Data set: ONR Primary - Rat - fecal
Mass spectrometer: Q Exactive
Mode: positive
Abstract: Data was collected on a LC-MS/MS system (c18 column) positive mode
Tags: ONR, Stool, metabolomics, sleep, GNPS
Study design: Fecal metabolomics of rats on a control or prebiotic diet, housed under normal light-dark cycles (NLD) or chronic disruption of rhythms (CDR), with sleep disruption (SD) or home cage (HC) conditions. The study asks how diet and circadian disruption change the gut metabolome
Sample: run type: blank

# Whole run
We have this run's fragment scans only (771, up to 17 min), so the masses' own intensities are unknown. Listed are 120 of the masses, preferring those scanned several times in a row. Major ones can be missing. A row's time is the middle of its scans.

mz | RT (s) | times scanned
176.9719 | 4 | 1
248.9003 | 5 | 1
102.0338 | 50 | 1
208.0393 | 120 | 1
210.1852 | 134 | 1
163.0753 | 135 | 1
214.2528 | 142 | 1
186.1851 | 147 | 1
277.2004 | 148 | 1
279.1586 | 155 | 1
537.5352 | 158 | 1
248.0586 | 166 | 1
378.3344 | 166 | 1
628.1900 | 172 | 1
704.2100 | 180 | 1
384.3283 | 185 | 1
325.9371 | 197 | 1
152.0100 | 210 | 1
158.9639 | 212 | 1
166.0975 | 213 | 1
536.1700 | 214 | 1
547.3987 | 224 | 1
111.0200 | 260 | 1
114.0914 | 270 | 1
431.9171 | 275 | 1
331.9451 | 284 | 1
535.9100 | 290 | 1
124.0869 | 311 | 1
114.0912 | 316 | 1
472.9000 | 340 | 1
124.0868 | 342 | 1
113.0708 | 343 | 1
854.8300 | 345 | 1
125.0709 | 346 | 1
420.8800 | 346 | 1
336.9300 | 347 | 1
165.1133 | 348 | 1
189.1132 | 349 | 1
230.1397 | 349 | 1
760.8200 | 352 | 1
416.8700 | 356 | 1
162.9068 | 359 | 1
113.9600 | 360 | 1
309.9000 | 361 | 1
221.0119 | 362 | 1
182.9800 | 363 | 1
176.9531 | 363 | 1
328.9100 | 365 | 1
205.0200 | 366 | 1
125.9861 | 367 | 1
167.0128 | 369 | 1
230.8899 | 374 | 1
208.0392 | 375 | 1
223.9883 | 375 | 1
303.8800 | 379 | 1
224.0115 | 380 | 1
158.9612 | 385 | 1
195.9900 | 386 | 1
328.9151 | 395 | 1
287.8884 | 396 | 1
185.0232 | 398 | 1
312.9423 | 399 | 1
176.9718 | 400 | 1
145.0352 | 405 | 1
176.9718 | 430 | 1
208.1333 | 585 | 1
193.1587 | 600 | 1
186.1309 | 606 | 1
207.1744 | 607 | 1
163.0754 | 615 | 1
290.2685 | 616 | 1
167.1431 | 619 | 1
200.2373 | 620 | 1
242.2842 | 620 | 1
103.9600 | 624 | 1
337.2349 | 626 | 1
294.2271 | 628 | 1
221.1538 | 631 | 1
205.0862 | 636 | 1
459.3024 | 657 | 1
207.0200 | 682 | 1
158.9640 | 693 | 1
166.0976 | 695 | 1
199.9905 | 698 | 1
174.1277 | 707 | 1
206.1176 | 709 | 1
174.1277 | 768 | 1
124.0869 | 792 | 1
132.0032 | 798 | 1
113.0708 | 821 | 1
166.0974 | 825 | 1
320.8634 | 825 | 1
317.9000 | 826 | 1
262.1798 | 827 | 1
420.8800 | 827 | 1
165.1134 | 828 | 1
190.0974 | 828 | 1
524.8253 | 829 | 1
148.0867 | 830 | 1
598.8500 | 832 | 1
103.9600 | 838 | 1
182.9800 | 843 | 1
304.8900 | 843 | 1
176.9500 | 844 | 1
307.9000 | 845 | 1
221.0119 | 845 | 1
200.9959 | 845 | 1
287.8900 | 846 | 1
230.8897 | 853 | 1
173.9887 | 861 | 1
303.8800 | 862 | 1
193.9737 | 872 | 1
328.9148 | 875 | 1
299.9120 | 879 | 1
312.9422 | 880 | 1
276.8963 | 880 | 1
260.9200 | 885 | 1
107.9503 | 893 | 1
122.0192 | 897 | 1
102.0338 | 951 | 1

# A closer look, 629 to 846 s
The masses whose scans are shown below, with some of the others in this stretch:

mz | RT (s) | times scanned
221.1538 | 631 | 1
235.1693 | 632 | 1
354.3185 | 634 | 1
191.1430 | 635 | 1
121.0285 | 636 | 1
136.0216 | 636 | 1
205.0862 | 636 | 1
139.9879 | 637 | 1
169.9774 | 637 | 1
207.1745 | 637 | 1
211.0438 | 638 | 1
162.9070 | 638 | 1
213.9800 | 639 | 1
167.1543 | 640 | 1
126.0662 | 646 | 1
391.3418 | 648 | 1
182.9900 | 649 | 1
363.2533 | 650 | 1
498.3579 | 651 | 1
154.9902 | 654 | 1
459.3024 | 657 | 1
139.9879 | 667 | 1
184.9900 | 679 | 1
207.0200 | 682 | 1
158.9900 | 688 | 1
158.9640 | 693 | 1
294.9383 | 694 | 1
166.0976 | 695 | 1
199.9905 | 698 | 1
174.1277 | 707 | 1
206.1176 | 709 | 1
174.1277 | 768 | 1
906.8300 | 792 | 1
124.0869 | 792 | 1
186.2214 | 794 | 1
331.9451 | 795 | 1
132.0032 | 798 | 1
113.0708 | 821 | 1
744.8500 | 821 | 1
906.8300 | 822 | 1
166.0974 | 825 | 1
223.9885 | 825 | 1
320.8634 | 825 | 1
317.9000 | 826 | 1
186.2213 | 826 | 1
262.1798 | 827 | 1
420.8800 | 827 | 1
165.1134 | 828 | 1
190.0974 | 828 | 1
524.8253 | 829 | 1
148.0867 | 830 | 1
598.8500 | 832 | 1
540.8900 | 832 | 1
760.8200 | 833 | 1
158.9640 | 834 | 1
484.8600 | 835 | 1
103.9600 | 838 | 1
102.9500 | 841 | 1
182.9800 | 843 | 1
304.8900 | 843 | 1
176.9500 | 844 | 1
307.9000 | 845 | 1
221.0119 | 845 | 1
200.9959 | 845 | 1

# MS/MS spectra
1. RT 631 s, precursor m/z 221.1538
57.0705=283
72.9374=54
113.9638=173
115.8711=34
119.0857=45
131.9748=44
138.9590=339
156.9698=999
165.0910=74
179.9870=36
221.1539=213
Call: Ion formula probably C14H21O2+. This spectrum alone may not be enough to confirm it. Some main peaks are unassigned, so the spectrum may be mixed.

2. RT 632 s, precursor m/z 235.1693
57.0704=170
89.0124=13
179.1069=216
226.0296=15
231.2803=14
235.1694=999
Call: Ion C15H23O2+, likely [M+H]+ of C15H22O2; structure open.
Possible structures for C15H22O2 [M+H]+ (probability):
- 27% 3,5-Ditert-butyl-4-hydroxybenzaldehyde, CC(C)(C)c1cc(C=O)cc(C(C)(C)C)c1O
- 8% 3,5-Di-tert-butylsalicylaldehyde, CC(C)(C)c1cc(C=O)c(O)c(C(C)(C)C)c1
- 7% 1-(4-butoxyphenyl)pentan-1-one, CCCCOc1ccc(C(=O)CCCC)cc1
- 58% not listed
Assigned peaks:
- 235.1694 precursor
- 179.1069 C11H15O2+ loss of C4H8
- 57.0704 C4H9+

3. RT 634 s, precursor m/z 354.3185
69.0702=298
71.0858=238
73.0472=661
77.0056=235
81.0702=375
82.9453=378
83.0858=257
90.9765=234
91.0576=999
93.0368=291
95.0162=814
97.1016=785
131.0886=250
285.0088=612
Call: No confident match or formula.

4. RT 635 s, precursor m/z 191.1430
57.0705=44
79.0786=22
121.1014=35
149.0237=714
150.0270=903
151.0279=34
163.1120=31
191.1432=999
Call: Ion formula probably C13H19O+. This spectrum alone may not be enough to confirm it. Some main peaks are unassigned, so the spectrum may be mixed.

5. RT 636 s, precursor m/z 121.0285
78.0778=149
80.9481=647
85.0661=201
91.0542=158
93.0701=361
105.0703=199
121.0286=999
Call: Ion formula probably C7H5O2+. May be an in-source fragment.

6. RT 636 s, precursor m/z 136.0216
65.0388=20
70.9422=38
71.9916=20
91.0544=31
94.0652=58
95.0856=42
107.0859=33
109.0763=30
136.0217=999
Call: Ion formula probably C7H6NS+. This spectrum alone may not be enough to confirm it.

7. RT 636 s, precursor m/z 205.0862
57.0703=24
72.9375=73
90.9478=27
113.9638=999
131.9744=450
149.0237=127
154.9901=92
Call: The ion is C12H13O3+. A better scan would help confirm this. Some main peaks are unassigned, so the spectrum may be mixed.

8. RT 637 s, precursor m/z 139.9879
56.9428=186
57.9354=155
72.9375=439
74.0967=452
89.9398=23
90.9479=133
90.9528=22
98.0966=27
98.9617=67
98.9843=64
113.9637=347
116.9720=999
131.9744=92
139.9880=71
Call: Likely inorganic or metal-containing ion.

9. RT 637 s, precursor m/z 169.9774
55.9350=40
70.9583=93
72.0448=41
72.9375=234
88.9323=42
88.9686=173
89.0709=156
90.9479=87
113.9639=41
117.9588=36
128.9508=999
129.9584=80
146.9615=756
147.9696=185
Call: Likely inorganic or metal-containing ion.

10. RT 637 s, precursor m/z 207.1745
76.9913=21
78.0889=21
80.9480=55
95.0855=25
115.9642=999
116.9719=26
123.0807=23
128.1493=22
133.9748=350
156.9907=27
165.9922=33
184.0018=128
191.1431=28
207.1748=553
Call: Ion formula probably C14H23O+. This spectrum alone may not be enough to confirm it. Some main peaks are unassigned, so the spectrum may be mixed.

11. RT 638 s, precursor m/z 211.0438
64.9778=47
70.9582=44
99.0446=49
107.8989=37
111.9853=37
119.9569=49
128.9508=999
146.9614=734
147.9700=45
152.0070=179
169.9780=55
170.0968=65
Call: Likely inorganic or metal-containing ion.

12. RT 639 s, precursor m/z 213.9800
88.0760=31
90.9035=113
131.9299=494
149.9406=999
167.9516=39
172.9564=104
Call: Likely inorganic or metal-containing ion.

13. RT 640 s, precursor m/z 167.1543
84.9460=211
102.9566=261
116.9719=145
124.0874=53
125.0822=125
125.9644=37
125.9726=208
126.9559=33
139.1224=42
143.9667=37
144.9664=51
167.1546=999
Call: Neutral losses: C2H4 to 139.1224.

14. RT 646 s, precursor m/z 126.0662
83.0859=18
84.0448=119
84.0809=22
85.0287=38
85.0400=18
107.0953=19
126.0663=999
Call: Ion C5H8N3O+, likely [M+H]+ of C5H7N3O; structure open. A better scan would help confirm this.
Possible structures for C5H7N3O [M+H]+ (probability):
- 34% 2-amino-4-hydroxy-6-methylpyrimidine, Cc1cc(O)nc(N)n1
- 66% not listed
Assigned peaks:
- 126.0663 precursor
- 85.0400 C3H5N2O+ loss of C2H3N
- 84.0448 C4H6NO+ loss of CH2N2

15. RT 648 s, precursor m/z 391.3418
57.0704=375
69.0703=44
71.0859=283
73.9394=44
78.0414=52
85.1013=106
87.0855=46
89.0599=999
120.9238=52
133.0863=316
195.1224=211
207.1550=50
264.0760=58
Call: Tentatively 2-[2-[2-(2-tetradecoxyethoxy)ethoxy]ethoxy]ethanol, CCCCCCCCCCCCCCOCCOCCOCCOCCO or a related isomer (C22H46O5, [M+H]+). Class: Organooxygen compounds.
Possible structures for C22H46O5 [M+H]+ (probability):
- 48% 2-[2-[2-(2-tetradecoxyethoxy)ethoxy]ethoxy]ethanol, CCCCCCCCCCCCCCOCCOCCOCCOCCO
- 52% not listed
Assigned peaks:
- 195.1224 C8H19O5+
- 85.1013 C6H13+
- 71.0859 C5H11+
- 69.0703 C5H9+
- 57.0704 C4H9+

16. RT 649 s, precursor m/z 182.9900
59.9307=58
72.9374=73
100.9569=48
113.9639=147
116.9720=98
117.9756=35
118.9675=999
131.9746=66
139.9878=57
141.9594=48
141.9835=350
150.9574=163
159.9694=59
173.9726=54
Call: Likely inorganic or metal-containing ion.

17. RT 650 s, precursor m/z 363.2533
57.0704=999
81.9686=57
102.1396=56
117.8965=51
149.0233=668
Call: Ion C22H35O4+, likely [M+H]+ of C22H34O4; structure open. Class: Benzene and substituted derivatives.
Possible structures for C22H34O4 [M+H]+ (probability):
- 26% Diisoheptyl phthalate, CC(C)CCCCOC(=O)c1ccccc1C(=O)OCCCCC(C)C
- 18% Diheptyl phthalate, CCCCCCCOC(=O)c1ccccc1C(=O)OCCCCCCC
- 56% not listed
Assigned peaks:
- 149.0233 C8H5O3+
- 57.0704 C4H9+

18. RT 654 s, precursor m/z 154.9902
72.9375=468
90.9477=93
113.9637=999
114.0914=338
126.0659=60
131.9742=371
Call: Likely inorganic or metal-containing ion.

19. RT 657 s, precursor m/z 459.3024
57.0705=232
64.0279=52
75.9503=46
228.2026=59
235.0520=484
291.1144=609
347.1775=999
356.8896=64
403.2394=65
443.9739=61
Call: Ion C28H44O3P+, likely [M+H]+ of C28H43O3P; structure open. Class: Benzene and substituted derivatives.
Possible structures for C28H43O3P [M+H]+ (probability):
- 30% bis(2,4-ditert-butylphenyl) hydrogen phosphite, CC(C)(C)c1ccc(OP(O)Oc2ccc(C(C)(C)C)cc2C(C)(C)C)c(C(C)(C)C)c1
- 3% bis(3,5-ditert-butylphenyl) hydrogen phosphite, CC(C)(C)c1cc(OP(O)Oc2cc(C(C)(C)C)cc(C(C)(C)C)c2)cc(C(C)(C)C)c1
- 3% bis(3,4-ditert-butylphenyl) hydrogen phosphite, CC(C)(C)c1ccc(OP(O)Oc2ccc(C(C)(C)C)c(C(C)(C)C)c2)cc1C(C)(C)C
- 64% not listed
Assigned peaks:
- 403.2394 C24H36O3P+ loss of C4H8
- 347.1775 C20H28O3P+
- 291.1144 C16H20O3P+
- 235.0520 C12H12O3P+
- 57.0705 C4H9+

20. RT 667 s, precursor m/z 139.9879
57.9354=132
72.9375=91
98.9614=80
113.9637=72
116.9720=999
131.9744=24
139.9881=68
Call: Likely inorganic or metal-containing ion.

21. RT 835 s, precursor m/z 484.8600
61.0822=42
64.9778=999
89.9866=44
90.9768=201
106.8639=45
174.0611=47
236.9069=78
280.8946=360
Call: Likely inorganic or metal-containing ion.

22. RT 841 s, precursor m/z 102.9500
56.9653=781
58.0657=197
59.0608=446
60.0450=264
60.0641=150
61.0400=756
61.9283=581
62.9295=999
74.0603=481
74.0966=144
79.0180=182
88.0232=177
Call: Likely inorganic or metal-containing ion.

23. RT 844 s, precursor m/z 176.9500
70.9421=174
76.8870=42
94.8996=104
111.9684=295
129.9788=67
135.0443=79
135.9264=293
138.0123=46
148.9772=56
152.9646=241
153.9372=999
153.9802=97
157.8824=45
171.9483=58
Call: Likely inorganic or metal-containing ion.

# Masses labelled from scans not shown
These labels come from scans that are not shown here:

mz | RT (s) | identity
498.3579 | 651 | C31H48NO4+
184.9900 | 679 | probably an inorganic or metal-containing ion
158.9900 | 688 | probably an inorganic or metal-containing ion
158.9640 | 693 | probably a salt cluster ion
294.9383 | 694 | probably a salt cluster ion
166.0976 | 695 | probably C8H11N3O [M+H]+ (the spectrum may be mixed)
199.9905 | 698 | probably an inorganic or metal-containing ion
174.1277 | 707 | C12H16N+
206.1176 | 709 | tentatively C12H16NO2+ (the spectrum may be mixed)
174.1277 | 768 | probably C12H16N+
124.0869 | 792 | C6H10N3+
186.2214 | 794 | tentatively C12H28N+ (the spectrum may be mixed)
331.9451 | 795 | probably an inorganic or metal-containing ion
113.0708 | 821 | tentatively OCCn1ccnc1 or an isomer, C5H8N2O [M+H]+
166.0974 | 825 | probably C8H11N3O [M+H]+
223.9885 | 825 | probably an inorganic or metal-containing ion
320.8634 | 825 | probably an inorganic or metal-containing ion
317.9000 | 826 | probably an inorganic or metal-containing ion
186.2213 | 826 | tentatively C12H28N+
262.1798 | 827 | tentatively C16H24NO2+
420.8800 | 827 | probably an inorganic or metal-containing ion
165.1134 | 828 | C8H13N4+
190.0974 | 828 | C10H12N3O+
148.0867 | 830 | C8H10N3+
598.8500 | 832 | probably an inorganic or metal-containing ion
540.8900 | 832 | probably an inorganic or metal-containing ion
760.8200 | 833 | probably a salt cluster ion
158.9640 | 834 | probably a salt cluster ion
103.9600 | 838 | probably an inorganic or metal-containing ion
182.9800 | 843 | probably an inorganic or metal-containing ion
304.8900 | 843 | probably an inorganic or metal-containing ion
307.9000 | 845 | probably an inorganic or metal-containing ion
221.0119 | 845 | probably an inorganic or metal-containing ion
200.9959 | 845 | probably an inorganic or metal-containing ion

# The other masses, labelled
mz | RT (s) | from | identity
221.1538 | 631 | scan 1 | tentatively C14H21O2+ (the spectrum may be mixed)
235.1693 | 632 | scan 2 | probably C15H22O2 [M+H]+
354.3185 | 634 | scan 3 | unlabelled
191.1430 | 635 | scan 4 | tentatively C13H19O+ (the spectrum may be mixed)
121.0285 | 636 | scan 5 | tentatively C7H5O2+
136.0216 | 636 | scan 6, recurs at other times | tentatively C7H6NS+ (perhaps background, or a peak's tail)
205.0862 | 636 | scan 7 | probably C12H13O3+ (the spectrum may be mixed)
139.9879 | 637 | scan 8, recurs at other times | probably an inorganic or metal-containing ion (perhaps background, or a peak's tail)
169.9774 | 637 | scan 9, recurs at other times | probably an inorganic or metal-containing ion (perhaps background, or a peak's tail)
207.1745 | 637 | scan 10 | tentatively C14H23O+ (the spectrum may be mixed)
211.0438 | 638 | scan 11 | probably an inorganic or metal-containing ion
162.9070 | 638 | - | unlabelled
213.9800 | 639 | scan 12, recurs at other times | probably an inorganic or metal-containing ion (perhaps background, or a peak's tail)
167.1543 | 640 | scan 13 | unlabelled
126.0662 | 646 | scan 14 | probably C5H7N3O [M+H]+
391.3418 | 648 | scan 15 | tentatively 2-[2-[2-(2-tetradecoxyethoxy)ethoxy]ethoxy]ethanol or an isomer, C22H46O5 [M+H]+, usually a lab contaminant
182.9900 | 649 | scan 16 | probably an inorganic or metal-containing ion
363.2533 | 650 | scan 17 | probably C22H34O4 [M+H]+
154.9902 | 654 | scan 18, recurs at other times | probably an inorganic or metal-containing ion (perhaps background, or a peak's tail)
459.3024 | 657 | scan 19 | probably C28H43O3P [M+H]+
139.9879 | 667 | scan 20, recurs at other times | probably an inorganic or metal-containing ion (perhaps background, or a peak's tail)
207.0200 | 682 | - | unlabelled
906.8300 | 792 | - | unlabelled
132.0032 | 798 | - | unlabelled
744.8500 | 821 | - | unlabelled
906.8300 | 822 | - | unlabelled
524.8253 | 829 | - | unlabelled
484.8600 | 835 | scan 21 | probably an inorganic or metal-containing ion
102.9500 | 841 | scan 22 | probably an inorganic or metal-containing ion
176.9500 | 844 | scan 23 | probably an inorganic or metal-containing ion